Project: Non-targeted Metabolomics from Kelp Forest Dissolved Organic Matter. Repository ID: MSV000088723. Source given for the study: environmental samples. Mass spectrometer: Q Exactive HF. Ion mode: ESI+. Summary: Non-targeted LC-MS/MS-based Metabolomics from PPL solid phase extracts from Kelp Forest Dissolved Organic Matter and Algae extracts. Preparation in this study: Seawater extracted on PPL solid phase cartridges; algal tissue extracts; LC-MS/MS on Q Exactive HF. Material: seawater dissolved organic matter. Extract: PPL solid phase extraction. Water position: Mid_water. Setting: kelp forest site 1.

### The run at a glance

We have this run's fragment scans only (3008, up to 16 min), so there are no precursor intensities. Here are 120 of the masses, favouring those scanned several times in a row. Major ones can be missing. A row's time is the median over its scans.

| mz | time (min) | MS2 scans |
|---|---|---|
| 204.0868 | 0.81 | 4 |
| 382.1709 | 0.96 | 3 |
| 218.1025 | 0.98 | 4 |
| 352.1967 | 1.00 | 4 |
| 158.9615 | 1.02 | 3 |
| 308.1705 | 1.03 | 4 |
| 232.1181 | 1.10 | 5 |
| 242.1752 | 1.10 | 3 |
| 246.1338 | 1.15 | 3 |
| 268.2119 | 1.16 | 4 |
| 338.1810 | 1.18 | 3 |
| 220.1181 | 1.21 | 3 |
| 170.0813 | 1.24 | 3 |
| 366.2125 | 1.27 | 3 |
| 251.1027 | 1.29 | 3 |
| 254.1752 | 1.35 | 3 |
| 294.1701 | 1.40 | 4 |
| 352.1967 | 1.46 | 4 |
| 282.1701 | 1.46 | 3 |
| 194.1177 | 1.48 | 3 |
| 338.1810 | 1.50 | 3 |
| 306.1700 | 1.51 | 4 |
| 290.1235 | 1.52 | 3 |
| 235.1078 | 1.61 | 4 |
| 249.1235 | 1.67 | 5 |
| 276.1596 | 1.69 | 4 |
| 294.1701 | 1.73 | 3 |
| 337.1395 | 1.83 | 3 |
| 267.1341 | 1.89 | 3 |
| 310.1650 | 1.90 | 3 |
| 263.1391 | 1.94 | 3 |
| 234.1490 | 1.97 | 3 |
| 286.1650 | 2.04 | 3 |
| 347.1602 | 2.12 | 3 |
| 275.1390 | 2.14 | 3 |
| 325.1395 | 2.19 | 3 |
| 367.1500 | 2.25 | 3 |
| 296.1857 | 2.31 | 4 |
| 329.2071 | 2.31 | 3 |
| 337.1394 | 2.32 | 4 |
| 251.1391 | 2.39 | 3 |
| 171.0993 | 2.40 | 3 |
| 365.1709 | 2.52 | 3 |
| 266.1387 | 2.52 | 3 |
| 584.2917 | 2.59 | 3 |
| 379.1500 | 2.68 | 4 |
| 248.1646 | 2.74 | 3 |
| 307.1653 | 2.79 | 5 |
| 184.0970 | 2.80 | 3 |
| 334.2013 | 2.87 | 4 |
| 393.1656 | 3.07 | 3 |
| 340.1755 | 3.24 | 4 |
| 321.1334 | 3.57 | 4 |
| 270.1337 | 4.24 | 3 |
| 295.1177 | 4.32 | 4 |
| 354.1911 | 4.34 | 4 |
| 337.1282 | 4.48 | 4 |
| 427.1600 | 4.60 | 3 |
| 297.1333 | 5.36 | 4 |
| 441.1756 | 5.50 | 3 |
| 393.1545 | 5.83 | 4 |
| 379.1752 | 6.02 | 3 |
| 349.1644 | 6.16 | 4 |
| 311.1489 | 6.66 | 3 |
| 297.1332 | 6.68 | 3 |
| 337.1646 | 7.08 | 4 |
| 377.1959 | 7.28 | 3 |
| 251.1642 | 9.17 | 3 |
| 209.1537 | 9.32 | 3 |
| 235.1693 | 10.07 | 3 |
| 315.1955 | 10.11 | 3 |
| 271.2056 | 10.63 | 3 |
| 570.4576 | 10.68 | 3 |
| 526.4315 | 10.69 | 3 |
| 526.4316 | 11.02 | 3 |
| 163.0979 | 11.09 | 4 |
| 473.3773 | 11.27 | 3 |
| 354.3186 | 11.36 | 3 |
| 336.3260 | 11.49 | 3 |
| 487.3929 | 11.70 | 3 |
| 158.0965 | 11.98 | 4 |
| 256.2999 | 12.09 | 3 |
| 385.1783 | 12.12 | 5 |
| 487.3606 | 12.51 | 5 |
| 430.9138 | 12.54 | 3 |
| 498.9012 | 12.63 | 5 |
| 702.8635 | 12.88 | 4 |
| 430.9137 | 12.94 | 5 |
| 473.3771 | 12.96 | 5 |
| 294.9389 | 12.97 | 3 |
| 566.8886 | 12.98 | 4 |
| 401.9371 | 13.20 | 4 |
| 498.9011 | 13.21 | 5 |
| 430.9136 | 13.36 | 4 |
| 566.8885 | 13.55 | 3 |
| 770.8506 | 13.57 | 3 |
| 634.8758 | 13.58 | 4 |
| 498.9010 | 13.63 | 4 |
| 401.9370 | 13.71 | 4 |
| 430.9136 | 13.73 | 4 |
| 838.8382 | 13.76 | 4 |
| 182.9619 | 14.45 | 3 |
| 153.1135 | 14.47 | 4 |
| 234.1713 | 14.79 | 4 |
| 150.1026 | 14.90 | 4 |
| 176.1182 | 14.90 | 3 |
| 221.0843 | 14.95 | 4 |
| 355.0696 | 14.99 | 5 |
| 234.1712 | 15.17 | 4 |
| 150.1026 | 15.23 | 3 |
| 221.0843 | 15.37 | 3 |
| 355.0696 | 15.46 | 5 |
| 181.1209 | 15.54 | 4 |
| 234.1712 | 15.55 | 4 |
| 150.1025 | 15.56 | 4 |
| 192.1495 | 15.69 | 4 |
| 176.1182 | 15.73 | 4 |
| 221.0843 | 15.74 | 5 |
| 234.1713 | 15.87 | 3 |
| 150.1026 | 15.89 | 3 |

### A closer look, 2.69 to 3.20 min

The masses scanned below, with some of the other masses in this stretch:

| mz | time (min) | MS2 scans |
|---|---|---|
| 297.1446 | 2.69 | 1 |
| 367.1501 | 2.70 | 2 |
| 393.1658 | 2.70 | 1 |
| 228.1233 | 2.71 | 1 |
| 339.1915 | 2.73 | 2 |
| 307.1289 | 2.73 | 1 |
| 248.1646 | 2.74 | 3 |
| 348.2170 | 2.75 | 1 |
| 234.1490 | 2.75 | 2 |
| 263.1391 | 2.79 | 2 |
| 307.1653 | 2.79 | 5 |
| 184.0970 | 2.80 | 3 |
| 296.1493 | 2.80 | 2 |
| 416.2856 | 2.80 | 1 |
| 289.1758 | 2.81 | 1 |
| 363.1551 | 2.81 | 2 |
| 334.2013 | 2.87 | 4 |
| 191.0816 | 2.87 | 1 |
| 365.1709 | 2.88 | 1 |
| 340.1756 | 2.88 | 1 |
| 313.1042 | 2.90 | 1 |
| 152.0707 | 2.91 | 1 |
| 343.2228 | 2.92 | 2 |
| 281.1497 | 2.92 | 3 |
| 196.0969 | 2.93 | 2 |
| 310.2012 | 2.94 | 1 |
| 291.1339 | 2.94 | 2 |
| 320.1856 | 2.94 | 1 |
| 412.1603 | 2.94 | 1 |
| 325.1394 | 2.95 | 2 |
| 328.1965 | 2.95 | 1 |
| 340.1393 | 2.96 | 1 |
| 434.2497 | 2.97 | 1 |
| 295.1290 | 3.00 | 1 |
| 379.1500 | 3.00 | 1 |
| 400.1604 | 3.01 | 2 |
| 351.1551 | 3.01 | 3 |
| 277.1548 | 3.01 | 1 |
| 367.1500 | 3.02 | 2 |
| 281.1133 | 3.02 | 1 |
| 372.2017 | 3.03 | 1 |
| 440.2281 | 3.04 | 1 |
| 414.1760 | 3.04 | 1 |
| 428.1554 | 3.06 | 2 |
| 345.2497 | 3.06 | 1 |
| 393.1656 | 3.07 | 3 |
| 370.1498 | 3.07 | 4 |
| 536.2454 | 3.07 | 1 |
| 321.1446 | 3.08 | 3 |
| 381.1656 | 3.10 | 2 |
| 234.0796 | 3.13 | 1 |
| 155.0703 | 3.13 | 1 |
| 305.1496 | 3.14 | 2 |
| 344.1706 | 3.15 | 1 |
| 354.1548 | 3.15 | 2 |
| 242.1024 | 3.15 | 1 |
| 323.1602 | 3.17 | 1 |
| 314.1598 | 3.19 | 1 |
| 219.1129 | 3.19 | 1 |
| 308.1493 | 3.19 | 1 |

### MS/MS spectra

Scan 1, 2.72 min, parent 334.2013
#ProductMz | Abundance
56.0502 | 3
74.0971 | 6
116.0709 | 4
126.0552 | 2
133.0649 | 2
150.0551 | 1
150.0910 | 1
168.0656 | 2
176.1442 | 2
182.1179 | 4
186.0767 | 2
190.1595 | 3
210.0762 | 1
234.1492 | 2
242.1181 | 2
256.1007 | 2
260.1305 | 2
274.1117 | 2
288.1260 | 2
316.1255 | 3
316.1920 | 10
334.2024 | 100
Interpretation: C19H28NO4+; most likely C19H27NO4 as [M+H]+. No structure assigned.
Peak formulas, by exact mass:
334.2024 C19H28NO4+ precursor
316.1920 C19H26NO3+ (H2O lost)
234.1492 C14H20NO2+ (C5H8O2 lost)
210.0762 C10H12NO4+ (C9H16 lost)
190.1595 C13H20N+ (C6H8O4 lost)
186.0767 C8H12NO4+ (C11H16 lost)
182.1179 C10H16NO2+ (C9H12O2 lost)
176.1442 C12H18N+ (C7H10O4 lost)
168.0656 C8H10NO3+ (C11H18O lost)
150.0910 C9H12NO+ (C10H16O3 lost)
150.0551 C8H8NO2+ (C11H20O2 lost)
133.0649 C9H9O+
126.0552 C6H8NO2+
116.0709 C5H10NO2+
74.0971 C4H12N+
56.0502 C3H6N+

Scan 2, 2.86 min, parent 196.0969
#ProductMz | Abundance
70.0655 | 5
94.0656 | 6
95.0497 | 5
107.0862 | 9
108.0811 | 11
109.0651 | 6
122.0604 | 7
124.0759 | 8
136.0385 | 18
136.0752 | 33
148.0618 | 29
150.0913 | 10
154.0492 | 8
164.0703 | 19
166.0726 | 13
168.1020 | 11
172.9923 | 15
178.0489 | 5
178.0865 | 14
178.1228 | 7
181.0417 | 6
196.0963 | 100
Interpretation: C10H14NO3+; most likely C10H13NO3 as [M+H]+. No structure assigned.
Peak formulas, by exact mass:
196.0963 C10H14NO3+ precursor
178.0865 C10H12NO2+ (H2O lost)
168.1020 C9H14NO2+ (CO lost)
164.0703 C9H10NO2+ (CH4O lost)
154.0492 C7H8NO3+ (C3H6 lost)
150.0913 C9H12NO+ (CH2O2 lost)
136.0752 C8H10NO+ (C2H4O2 lost)
124.0759 C7H10NO+ (C3H4O2 lost)
122.0604 C7H8NO+ (C3H6O2 lost)
109.0651 C7H9O+ (C3H5NO2 lost)
108.0811 C7H10N+ (C3H4O3 lost)
107.0862 C8H11+ (C2H3NO3 lost)
95.0497 C6H7O+ (C4H7NO2 lost)
94.0656 C6H8N+ (C4H6O3 lost)
70.0655 C4H8N+ (C6H6O3 lost)

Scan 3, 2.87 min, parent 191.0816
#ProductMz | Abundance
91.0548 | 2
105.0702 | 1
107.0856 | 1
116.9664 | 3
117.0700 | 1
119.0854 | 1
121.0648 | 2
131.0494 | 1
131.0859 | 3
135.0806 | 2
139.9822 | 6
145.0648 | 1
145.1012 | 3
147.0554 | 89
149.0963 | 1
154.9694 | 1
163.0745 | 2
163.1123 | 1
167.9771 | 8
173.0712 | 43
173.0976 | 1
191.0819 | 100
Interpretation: The ion is C10H11N2O2+.
Chance of each structure for C10H10N2O2 [M+H]+:
3-(2-Hydroxyethyl)quinazolin-4(3H)-one, O=c1c2ccccc2ncn1CCO: 0.10
not listed: 0.90
Peak formulas, by exact mass:
191.0819 C10H11N2O2+ precursor
173.0712 C10H9N2O+ (H2O lost)
147.0554 C8H7N2O+ (C2H4O lost)

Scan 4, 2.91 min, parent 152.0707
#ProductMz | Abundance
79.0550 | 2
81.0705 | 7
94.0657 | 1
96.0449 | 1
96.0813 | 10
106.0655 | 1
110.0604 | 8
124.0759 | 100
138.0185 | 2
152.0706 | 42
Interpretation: The ion is C8H10NO2+.
Peak formulas, by exact mass:
152.0706 C8H10NO2+ precursor
124.0759 C7H10NO+ (CO lost)
110.0604 C6H8NO+ (C2H2O lost)
96.0813 C6H10N+ (C2O2 lost)
81.0705 C6H9+ (C2HNO2 lost)

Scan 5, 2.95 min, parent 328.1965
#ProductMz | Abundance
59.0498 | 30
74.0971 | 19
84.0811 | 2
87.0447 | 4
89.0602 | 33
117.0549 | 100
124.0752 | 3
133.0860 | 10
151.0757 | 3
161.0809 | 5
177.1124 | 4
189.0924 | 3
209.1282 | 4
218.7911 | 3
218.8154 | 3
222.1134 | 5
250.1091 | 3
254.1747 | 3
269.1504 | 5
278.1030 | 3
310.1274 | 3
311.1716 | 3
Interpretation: C13H30NO8+; most likely C13H26O8 as [M+NH4]+. No structure assigned. Likely class: Carboxylic acids and derivatives.
Chance of each structure for C13H26O8 [M+NH4]+:
COC(=O)COCCOCCOCCOCCOCCO: 0.23
not listed: 0.77
Peak formulas, by exact mass:
177.1124 C8H17O4+ (C5H13NO4 lost)
161.0809 C7H13O4+
133.0860 C6H13O3+ (C7H17NO5 lost)
117.0549 C5H9O3+
89.0602 C4H9O2+
87.0447 C4H7O2+
59.0498 C3H7O+

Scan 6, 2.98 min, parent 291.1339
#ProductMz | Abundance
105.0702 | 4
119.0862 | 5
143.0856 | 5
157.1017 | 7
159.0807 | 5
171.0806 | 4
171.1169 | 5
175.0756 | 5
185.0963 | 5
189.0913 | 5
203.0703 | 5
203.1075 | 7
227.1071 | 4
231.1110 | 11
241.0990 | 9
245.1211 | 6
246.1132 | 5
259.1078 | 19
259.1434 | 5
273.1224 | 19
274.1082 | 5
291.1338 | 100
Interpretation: The ion is C15H19N2O4+.
Peak formulas, by exact mass:
291.1338 C15H19N2O4+ precursor
274.1082 C15H16NO4+ (NH3 lost)
259.1078 C14H15N2O3+ (CH4O lost)
246.1132 C14H16NO3+ (CH3NO lost)
203.1075 C13H15O2+ (C2H4N2O2 lost)
203.0703 C12H11O3+ (C3H8N2O lost)
189.0913 C12H13O2+ (C3H6N2O2 lost)
185.0963 C13H13O+ (C2H6N2O3 lost)
175.0756 C11H11O2+ (C4H8N2O2 lost)
171.1169 C13H15+ (C2H4N2O4 lost)
171.0806 C12H11O+ (C3H8N2O3 lost)
159.0807 C11H11O+ (C4H8N2O3 lost)
157.1017 C12H13+ (C3H6N2O4 lost)
143.0856 C11H11+ (C4H8N2O4 lost)
119.0862 C9H11+ (C6H8N2O4 lost)
105.0702 C8H9+ (C7H10N2O4 lost)

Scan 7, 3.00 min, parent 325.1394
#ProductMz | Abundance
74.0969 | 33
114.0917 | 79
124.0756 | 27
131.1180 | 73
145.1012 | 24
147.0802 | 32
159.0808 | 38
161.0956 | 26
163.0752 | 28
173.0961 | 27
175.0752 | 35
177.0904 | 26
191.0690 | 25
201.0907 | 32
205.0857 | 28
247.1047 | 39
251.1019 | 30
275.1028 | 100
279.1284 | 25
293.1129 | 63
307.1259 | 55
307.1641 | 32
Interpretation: C15H21N2O6+; most likely C15H20N2O6 as [M+H]+. No structure assigned. This scan alone may not settle the call.
Peak formulas, by exact mass:
293.1129 C14H17N2O5+ (CH4O lost)
275.1028 C14H15N2O4+
205.0857 C12H13O3+ (C3H8N2O3 lost)
201.0907 C13H13O2+ (C2H8N2O4 lost)
177.0904 C11H13O2+ (C4H8N2O4 lost)
175.0752 C11H11O2+ (C4H10N2O4 lost)
173.0961 C12H13O+ (C3H8N2O5 lost)
163.0752 C10H11O2+ (C5H10N2O4 lost)
161.0956 C11H13O+ (C4H8N2O5 lost)
159.0808 C11H11O+ (C4H10N2O5 lost)
147.0802 C10H11O+ (C5H10N2O5 lost)
145.1012 C11H13+ (C4H8N2O6 lost)
131.1180 C6H15N2O+ (C9H6O5 lost)
124.0756 C7H10NO+
114.0917 C6H12NO+
74.0969 C4H12N+

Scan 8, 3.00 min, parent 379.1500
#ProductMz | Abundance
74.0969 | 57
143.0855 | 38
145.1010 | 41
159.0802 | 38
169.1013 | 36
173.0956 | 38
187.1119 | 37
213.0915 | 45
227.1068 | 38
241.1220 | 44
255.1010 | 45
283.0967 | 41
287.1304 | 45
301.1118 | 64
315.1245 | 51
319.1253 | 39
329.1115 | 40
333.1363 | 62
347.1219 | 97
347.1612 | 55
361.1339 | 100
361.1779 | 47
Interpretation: Best ion formula, uncertain: C18H23N2O7+.

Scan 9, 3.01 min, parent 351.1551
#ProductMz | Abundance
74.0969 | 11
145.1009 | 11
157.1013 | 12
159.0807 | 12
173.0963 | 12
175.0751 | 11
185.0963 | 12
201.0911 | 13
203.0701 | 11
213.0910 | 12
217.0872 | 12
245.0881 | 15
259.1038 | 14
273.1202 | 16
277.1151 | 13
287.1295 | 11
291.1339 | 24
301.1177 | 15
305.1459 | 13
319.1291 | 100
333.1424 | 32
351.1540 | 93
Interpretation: Best ion formula, uncertain: C17H23N2O6+. This scan alone may not settle the call.
Peak formulas, by exact mass:
351.1540 C17H23N2O6+ precursor
319.1291 C16H19N2O5+ (CH4O lost)
291.1339 C15H19N2O4+ (C2H4O2 lost)
217.0872 C13H13O3+ (C4H10N2O3 lost)
213.0910 C14H13O2+ (C3H10N2O4 lost)
203.0701 C12H11O3+ (C5H12N2O3 lost)
201.0911 C13H13O2+ (C4H10N2O4 lost)
185.0963 C13H13O+ (C4H10N2O5 lost)
175.0751 C11H11O2+ (C6H12N2O4 lost)
173.0963 C12H13O+ (C5H10N2O5 lost)
159.0807 C11H11O+ (C6H12N2O5 lost)
157.1013 C12H13+ (C5H10N2O6 lost)
145.1009 C11H13+
74.0969 C4H12N+

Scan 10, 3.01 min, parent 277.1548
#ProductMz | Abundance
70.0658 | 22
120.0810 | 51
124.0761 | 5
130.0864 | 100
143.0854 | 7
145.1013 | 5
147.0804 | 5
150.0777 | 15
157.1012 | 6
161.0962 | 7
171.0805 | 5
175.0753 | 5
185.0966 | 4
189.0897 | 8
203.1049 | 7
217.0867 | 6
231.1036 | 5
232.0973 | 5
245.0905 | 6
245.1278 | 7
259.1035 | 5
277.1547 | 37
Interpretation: C15H21N2O3+; most likely C15H20N2O3 as [M+H]+. No structure assigned. Likely class: Carboxylic acids and derivatives.
Peak formulas, by exact mass:
277.1547 C15H21N2O3+ precursor
232.0973 C13H14NO3+ (C2H7N lost)
217.0867 C13H13O3+ (C2H8N2 lost)
185.0966 C13H13O+ (C2H8N2O2 lost)
175.0753 C11H11O2+ (C4H10N2O lost)
171.0805 C12H11O+ (C3H10N2O2 lost)
161.0962 C11H13O+ (C4H8N2O2 lost)
157.1012 C12H13+ (C3H8N2O3 lost)
147.0804 C10H11O+ (C5H10N2O2 lost)
145.1013 C11H13+ (C4H8N2O3 lost)
143.0854 C11H11+ (C4H10N2O3 lost)
130.0864 C6H12NO2+ (C9H9NO lost)
124.0761 C7H10NO+ (C8H11NO2 lost)
120.0810 C8H10N+ (C7H11NO3 lost)
70.0658 C4H8N+

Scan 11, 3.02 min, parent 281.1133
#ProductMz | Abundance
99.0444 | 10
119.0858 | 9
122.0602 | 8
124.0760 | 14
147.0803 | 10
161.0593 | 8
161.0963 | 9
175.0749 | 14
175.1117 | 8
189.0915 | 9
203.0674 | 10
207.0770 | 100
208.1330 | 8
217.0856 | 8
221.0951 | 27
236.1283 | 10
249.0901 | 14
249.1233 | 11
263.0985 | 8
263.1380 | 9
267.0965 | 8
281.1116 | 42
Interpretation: Best ion formula, uncertain: C13H17N2O5+. This spectrum alone may not be enough to confirm it.
Chance of each structure for C13H16N2O5 [M+H]+:
H-phe-asp-oh, NC(Cc1ccccc1)C(=O)NC(CC(=O)O)C(=O)O: 0.46
not listed: 0.54
Peak formulas, by exact mass:
281.1116 C13H17N2O5+ precursor
207.0770 C10H11N2O3+ (C3H6O2 lost)
203.0674 C7H11N2O5+ (C6H6 lost)
189.0915 C12H13O2+ (CH4N2O3 lost)
175.1117 C12H15O+ (CH2N2O4 lost)
175.0749 C11H11O2+ (C2H6N2O3 lost)
161.0963 C11H13O+ (C2H4N2O4 lost)
161.0593 C10H9O2+ (C3H8N2O3 lost)
147.0803 C10H11O+ (C3H6N2O4 lost)
124.0760 C7H10NO+ (C6H7NO4 lost)
122.0602 C7H8NO+ (C6H9NO4 lost)
119.0858 C9H11+ (C4H6N2O5 lost)
99.0444 C5H7O2+ (C8H10N2O3 lost)

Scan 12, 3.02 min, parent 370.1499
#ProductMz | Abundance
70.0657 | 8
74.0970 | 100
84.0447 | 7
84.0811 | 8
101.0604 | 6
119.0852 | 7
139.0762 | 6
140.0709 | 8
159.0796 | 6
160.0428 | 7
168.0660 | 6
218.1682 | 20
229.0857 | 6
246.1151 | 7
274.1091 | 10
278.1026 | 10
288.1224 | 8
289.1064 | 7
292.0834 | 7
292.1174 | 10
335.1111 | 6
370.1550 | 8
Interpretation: Best ion formula, uncertain: C17H24NO8+.
Peak formulas, by exact mass:
278.1026 C14H16NO5+ (C3H8O3 lost)
229.0857 C14H13O3+
168.0660 C8H10NO3+
140.0709 C7H10NO2+
139.0762 C8H11O2+
119.0852 C9H11+
101.0604 C5H9O2+
84.0811 C5H10N+
84.0447 C4H6NO+
74.0970 C4H12N+
70.0657 C4H8N+

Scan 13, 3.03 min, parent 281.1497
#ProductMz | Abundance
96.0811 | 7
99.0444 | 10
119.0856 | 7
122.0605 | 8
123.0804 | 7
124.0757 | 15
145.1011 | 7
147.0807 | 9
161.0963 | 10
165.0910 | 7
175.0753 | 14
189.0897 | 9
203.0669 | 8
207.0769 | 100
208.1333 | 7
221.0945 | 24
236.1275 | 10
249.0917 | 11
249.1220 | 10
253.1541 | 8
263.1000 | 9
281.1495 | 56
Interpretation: Best ion formula, uncertain: C14H21N2O4+.
Peak formulas, by exact mass:
281.1495 C14H21N2O4+ precursor
253.1541 C13H21N2O3+ (CO lost)
208.1333 C12H18NO2+ (C2H3NO2 lost)
207.0769 C10H11N2O3+ (C4H10O lost)
175.0753 C11H11O2+ (C3H10N2O2 lost)
165.0910 C10H13O2+ (C4H8N2O2 lost)
161.0963 C11H13O+ (C3H8N2O3 lost)
147.0807 C10H11O+ (C4H10N2O3 lost)
145.1011 C11H13+ (C3H8N2O4 lost)
124.0757 C7H10NO+ (C7H11NO3 lost)
123.0804 C8H11O+ (C6H10N2O3 lost)
122.0605 C7H8NO+ (C7H13NO3 lost)
119.0856 C9H11+ (C5H10N2O4 lost)
99.0444 C5H7O2+ (C9H14N2O2 lost)
96.0811 C6H10N+ (C8H11NO4 lost)

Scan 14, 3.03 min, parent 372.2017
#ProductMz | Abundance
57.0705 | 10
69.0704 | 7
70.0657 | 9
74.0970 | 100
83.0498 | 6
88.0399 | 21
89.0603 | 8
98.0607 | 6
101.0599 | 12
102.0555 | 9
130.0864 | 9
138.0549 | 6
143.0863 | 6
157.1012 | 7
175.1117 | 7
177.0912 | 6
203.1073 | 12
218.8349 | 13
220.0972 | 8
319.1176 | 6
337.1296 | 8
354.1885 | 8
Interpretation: Best ion formula, uncertain: C18H30NO7+.
Peak formulas, by exact mass:
203.1073 C13H15O2+
177.0912 C11H13O2+ (C7H17NO5 lost)
175.1117 C12H15O+ (C6H15NO6 lost)
157.1012 C12H13+
143.0863 C11H11+
138.0549 C7H8NO2+
130.0864 C6H12NO2+
102.0555 C4H8NO2+
101.0599 C5H9O2+
98.0607 C5H8NO+
89.0603 C4H9O2+
88.0399 C3H6NO2+
83.0498 C5H7O+
74.0970 C4H12N+
70.0657 C4H8N+
69.0704 C5H9+
57.0705 C4H9+

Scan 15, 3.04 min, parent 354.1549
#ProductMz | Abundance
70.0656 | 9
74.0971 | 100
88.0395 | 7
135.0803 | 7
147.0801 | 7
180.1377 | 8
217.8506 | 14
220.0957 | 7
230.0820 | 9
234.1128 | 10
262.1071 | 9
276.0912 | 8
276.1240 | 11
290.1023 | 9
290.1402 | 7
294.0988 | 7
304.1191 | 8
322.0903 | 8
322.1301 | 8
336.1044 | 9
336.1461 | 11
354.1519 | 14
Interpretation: Best ion formula, uncertain: C17H24NO7+.
Peak formulas, by exact mass:
354.1519 C17H24NO7+ precursor
304.1191 C16H18NO5+
290.1402 C16H20NO4+ (CH2O2 + H2O lost)
290.1023 C15H16NO5+
276.1240 C15H18NO4+ (C2H6O3 lost)
262.1071 C14H16NO4+ (C3H8O3 lost)
234.1128 C13H16NO3+ (C4H8O4 lost)
180.1377 C11H18NO+ (C6H6O6 lost)
147.0801 C10H11O+
135.0803 C9H11O+
88.0395 C3H6NO2+
74.0971 C4H12N+
70.0656 C4H8N+

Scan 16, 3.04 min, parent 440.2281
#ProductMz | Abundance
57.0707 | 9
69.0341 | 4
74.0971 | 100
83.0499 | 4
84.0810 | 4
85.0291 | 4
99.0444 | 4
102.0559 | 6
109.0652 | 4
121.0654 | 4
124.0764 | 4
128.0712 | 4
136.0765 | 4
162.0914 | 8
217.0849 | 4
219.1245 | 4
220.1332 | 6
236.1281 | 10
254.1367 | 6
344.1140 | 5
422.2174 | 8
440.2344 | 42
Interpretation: Best ion formula, uncertain: C22H34NO8+.
Peak formulas, by exact mass:
422.2174 C22H32NO7+ (H2O lost)
236.1281 C13H18NO3+
220.1332 C13H18NO2+
162.0914 C10H12NO+
136.0765 C8H10NO+
124.0764 C7H10NO+
121.0654 C8H9O+
109.0652 C7H9O+
102.0559 C4H8NO2+
99.0444 C5H7O2+
85.0291 C4H5O2+
74.0971 C4H12N+
69.0341 C4H5O+
57.0707 C4H9+

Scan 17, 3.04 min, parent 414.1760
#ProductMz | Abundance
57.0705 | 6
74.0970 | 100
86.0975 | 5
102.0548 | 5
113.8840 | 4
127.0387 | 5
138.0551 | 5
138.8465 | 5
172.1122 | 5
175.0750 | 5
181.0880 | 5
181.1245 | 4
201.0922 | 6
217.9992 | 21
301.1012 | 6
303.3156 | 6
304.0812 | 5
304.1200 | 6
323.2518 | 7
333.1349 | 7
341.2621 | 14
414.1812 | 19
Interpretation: The ion is C19H28NO9+. This scan alone may not settle the call.
Peak formulas, by exact mass:
414.1812 C19H28NO9+ precursor
201.0922 C13H13O2+
175.0750 C11H11O2+
172.1122 C12H14N+
127.0387 C6H7O3+
57.0705 C4H9+

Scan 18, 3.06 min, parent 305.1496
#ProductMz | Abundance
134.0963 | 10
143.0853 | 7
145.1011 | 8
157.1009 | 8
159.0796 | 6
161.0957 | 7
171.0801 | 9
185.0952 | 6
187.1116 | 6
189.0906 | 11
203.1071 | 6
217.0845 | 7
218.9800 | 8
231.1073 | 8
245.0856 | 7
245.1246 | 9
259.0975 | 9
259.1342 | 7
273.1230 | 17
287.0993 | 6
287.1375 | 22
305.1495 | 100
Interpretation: Best ion formula, uncertain: C16H21N2O4+. Possibly formed in the source.
Peak formulas, by exact mass:
305.1495 C16H21N2O4+ precursor
273.1230 C15H17N2O3+ (CH4O lost)
259.0975 C15H15O4+ (CH6N2 lost)
203.1071 C13H15O2+ (C3H6N2O2 lost)
189.0906 C12H13O2+ (C4H8N2O2 lost)
187.1116 C13H15O+ (C3H6N2O3 lost)
171.0801 C12H11O+ (C4H10N2O3 lost)
161.0957 C11H13O+ (C5H8N2O3 lost)
157.1009 C12H13+ (C4H8N2O4 lost)
145.1011 C11H13+ (C5H8N2O4 lost)
143.0853 C11H11+ (C5H10N2O4 lost)
134.0963 C9H12N+ (C7H9NO4 lost)

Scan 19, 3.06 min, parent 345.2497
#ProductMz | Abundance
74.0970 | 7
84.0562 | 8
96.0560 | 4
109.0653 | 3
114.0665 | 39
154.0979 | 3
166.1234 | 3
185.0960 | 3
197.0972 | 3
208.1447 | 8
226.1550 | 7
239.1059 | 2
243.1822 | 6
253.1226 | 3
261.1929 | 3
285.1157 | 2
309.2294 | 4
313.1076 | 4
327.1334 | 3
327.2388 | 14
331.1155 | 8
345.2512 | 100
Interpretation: Best ion formula, uncertain: C16H33N4O4+.
Peak formulas, by exact mass:
345.2512 C16H33N4O4+ precursor
327.2388 C16H31N4O3+ (H2O lost)
309.2294 C16H29N4O2+ (2 H2O lost)
261.1929 C11H25N4O3+ (C5H8O lost)
243.1822 C11H23N4O2+ (C5H10O2 lost)
226.1550 C11H20N3O2+ (C5H13NO2 lost)
185.0960 C13H13O+
166.1234 C10H16NO+ (C6H17N3O3 lost)
154.0979 C7H12N3O+ (C9H21NO3 lost)
114.0665 C4H8N3O+
109.0653 C7H9O+
96.0560 C4H6N3+
84.0562 C3H6N3+
74.0970 C4H12N+

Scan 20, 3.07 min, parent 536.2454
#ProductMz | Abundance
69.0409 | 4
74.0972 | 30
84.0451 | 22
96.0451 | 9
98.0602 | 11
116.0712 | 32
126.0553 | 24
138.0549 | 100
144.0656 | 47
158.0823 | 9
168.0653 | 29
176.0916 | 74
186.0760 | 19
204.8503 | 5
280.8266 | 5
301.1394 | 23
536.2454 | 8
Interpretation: C22H38N3O12+; most likely C22H37N3O12 as [M+H]+. No structure assigned. Likely class: Saccharolipids.
Chance of each structure for C22H37N3O12 [M+H]+:
COC(=O)CCC(NC(=O)C(C)NC(=O)C(C)OC1C(O)C(CO)OC(OC)C1NC(C)=O)C(=O)OC (in silico): 0.15
not listed: 0.85
Peak formulas, by exact mass:
536.2454 C22H38N3O12+ precursor
301.1394 C13H21N2O6+
186.0760 C8H12NO4+
176.0916 C7H14NO4+
168.0653 C8H10NO3+
158.0823 C7H12NO3+
144.0656 C6H10NO3+
138.0549 C7H8NO2+
126.0553 C6H8NO2+
116.0712 C5H10NO2+
98.0602 C5H8NO+
96.0451 C5H6NO+
84.0451 C4H6NO+
74.0972 C4H12N+

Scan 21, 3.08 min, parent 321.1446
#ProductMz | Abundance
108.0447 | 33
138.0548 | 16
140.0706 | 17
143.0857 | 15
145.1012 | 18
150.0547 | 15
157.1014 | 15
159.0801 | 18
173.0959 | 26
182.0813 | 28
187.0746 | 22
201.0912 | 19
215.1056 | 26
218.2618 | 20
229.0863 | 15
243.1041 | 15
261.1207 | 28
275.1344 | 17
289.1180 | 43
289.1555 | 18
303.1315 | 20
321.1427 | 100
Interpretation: The ion is C16H21N2O5+.
Peak formulas, by exact mass:
321.1427 C16H21N2O5+ precursor
289.1180 C15H17N2O4+ (CH4O lost)
229.0863 C14H13O3+ (C2H8N2O2 lost)
201.0912 C13H13O2+ (C3H8N2O3 lost)
182.0813 C9H12NO3+ (C7H9NO2 lost)
173.0959 C12H13O+ (C4H8N2O4 lost)
159.0801 C11H11O+ (C5H10N2O4 lost)
157.1014 C12H13+ (C4H8N2O5 lost)
150.0547 C8H8NO2+ (C8H13NO3 lost)
145.1012 C11H13+ (C5H8N2O5 lost)
143.0857 C11H11+ (C5H10N2O5 lost)
140.0706 C7H10NO2+ (C9H11NO3 lost)
138.0548 C7H8NO2+ (C9H13NO3 lost)
108.0447 C6H6NO+

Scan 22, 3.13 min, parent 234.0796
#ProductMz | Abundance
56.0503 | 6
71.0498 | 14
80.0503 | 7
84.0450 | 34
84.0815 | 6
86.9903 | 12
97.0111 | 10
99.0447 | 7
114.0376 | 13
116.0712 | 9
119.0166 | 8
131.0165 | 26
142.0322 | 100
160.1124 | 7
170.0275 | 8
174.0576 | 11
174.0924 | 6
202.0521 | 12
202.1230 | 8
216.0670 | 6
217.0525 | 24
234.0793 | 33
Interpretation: C9H16NO4S+; most likely C9H15NO4S as [M+H]+. No structure assigned.
Peak formulas, by exact mass:
234.0793 C9H16NO4S+ precursor
217.0525 C9H13O4S+ (NH3 lost)
170.0275 C7H8NO2S+
142.0322 C6H8NOS+ (C3H8O3 lost)
131.0165 C5H7O2S+ (C4H9NO2 lost)
119.0166 C4H7O2S+ (C5H9NO2 lost)
116.0712 C5H10NO2+ (C4H6O2S lost)
114.0376 C5H8NS+ (C4H8O4 lost)
99.0447 C5H7O2+ (C4H9NO2S lost)
97.0111 C5H5S+ (C4H11NO4 lost)
86.9903 C3H3OS+ (C6H13NO3 lost)
84.0815 C5H10N+ (C4H6O4S lost)
84.0450 C4H6NO+ (C5H10O3S lost)
80.0503 C5H6N+ (C4H10O4S lost)
71.0498 C4H7O+ (C5H9NO3S lost)
56.0503 C3H6N+ (C6H10O4S lost)

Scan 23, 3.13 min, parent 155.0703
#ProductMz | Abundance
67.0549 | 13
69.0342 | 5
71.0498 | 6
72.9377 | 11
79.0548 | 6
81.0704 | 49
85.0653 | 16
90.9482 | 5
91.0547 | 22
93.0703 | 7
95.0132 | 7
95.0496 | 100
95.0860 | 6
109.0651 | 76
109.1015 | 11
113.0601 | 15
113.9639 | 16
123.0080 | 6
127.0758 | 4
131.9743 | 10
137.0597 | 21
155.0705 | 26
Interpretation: The ion is C8H11O3+.
Peak formulas, by exact mass:
155.0705 C8H11O3+ precursor
137.0597 C8H9O2+ (H2O lost)
113.0601 C6H9O2+ (C2H2O lost)
109.0651 C7H9O+ (CH2O2 lost)
95.0496 C6H7O+ (C2H4O2 lost)
95.0132 C5H3O2+ (C3H8O lost)
93.0703 C7H9+ (CH2O3 lost)
91.0547 C7H7+ (CH2O2 + H2O lost)
85.0653 C5H9O+ (C3H2O2 lost)
81.0704 C6H9+ (C2H2O3 lost)
79.0548 C6H7+ (C2H4O3 lost)
71.0498 C4H7O+ (C4H4O2 lost)
69.0342 C4H5O+ (C4H6O2 lost)
67.0549 C5H7+ (C3H4O3 lost)

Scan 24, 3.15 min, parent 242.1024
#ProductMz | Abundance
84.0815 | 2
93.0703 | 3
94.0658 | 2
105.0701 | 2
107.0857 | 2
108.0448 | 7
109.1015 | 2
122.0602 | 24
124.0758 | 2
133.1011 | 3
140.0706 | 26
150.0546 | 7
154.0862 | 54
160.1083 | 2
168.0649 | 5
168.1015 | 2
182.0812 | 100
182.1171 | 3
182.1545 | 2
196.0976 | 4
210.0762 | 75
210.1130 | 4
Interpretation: C11H16NO5+; most likely C11H15NO5 as [M+H]+. No structure assigned.
Peak formulas, by exact mass:
210.0762 C10H12NO4+ (CH4O lost)
182.0812 C9H12NO3+ (C2H4O2 lost)
168.0649 C8H10NO3+ (C3H6O2 lost)
154.0862 C8H12NO2+ (C3H4O3 lost)
150.0546 C8H8NO2+ (C3H8O3 lost)
140.0706 C7H10NO2+ (C4H6O3 lost)
122.0602 C7H8NO+ (C4H8O4 lost)
108.0448 C6H6NO+ (C5H10O4 lost)

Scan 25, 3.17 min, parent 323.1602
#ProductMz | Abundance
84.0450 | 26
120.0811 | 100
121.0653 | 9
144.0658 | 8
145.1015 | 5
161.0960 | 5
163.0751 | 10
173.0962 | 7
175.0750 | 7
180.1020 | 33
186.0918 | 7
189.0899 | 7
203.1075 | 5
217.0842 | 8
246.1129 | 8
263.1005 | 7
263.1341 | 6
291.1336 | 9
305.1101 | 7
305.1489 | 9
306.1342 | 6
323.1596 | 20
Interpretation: C16H23N2O5+; most likely C16H22N2O5 as [M+H]+. No structure assigned. Likely class: Carboxylic acids and derivatives.
Chance of each structure for C16H22N2O5 [M+H]+:
COC(=O)C(N)CCC(=O)NC(Cc1ccccc1)C(=O)OC (in silico): 0.19
not listed: 0.81
Peak formulas, by exact mass:
323.1596 C16H23N2O5+ precursor
306.1342 C16H20NO5+ (NH3 lost)
291.1336 C15H19N2O4+ (CH4O lost)
246.1129 C14H16NO3+ (C2H7NO2 lost)
203.1075 C13H15O2+ (C3H8N2O3 lost)
186.0918 C12H12NO+ (C4H11NO4 lost)
180.1020 C10H14NO2+ (C6H9NO3 lost)
175.0750 C11H11O2+ (C5H12N2O3 lost)
173.0962 C12H13O+ (C4H10N2O4 lost)
163.0751 C10H11O2+ (C6H12N2O3 lost)
161.0960 C11H13O+ (C5H10N2O4 lost)
145.1015 C11H13+ (C5H10N2O5 lost)
144.0658 C6H10NO3+ (C10H13NO2 lost)
121.0653 C8H9O+
120.0811 C8H10N+
84.0450 C4H6NO+

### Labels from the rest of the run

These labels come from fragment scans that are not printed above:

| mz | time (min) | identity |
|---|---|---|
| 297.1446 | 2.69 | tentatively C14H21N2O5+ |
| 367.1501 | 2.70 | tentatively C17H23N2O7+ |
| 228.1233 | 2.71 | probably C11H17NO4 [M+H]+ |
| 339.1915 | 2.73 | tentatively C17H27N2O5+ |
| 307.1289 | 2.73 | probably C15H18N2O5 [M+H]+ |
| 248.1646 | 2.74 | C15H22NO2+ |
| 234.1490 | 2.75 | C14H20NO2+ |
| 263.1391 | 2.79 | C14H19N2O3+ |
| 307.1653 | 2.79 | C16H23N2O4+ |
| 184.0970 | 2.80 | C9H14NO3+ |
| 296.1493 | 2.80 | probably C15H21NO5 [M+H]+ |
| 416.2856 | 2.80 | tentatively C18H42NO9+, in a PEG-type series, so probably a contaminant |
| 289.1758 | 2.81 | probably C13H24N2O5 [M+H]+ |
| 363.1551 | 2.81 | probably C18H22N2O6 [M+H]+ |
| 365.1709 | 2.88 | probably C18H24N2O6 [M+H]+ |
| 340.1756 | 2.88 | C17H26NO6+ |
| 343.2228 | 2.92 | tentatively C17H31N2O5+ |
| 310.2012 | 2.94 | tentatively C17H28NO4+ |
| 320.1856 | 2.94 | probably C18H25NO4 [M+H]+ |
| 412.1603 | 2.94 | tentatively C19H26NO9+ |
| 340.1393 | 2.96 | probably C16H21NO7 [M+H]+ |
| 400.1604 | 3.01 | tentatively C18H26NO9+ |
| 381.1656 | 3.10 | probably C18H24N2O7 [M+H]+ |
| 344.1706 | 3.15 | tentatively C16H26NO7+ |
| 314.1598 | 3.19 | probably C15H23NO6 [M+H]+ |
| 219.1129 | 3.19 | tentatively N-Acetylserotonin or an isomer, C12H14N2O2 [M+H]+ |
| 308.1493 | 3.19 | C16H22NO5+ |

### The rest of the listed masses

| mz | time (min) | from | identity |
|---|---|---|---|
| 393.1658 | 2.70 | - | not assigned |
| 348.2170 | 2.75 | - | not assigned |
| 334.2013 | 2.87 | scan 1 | probably C19H27NO4 [M+H]+ |
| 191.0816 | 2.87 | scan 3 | C10H11N2O2+ |
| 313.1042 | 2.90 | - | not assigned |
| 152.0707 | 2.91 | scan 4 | C8H10NO2+ |
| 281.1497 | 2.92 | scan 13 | tentatively C14H21N2O4+ |
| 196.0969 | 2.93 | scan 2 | probably C10H13NO3 [M+H]+ |
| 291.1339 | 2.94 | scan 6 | C15H19N2O4+ |
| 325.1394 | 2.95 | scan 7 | probably C15H20N2O6 [M+H]+ |
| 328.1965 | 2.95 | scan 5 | probably C13H26O8 [M+NH4]+, in a PEG-type series, so probably a contaminant |
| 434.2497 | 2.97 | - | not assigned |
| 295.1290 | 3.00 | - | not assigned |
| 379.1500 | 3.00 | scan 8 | tentatively C18H23N2O7+ |
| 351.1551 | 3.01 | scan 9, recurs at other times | tentatively C17H23N2O6+ (perhaps background, or a peak's tail) |
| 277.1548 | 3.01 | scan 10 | probably C15H20N2O3 [M+H]+ |
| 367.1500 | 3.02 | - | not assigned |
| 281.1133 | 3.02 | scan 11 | tentatively C13H17N2O5+ |
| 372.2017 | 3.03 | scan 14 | tentatively C18H30NO7+ |
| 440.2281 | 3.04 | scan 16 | tentatively C22H34NO8+ |
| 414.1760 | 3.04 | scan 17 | probably C19H28NO9+ |
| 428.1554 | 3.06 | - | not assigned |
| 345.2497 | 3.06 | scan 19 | tentatively C16H33N4O4+ |
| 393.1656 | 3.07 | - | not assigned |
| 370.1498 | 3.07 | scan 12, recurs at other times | tentatively C17H24NO8+ (perhaps background, or a peak's tail) |
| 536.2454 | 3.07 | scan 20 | probably C22H37N3O12 [M+H]+ |
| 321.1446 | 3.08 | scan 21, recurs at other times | C16H21N2O5+ (perhaps background, or a peak's tail) |
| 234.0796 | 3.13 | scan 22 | probably C9H15NO4S [M+H]+ |
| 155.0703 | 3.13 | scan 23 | C8H11O3+ |
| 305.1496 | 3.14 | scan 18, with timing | probably [M+H-H2O]+ of the molecule that gives 323.1602 (C16H22N2O5) |
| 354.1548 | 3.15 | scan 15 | tentatively C17H24NO7+ |
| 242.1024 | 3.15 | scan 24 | probably C11H15NO5 [M+H]+ |
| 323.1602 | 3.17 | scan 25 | probably C16H22N2O5 [M+H]+ |

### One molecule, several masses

- At 3.17 min, 2 masses probably come from one molecule, C16H22N2O5: 323.1602 [M+H]+ and 305.1496 [M+H-H2O]+.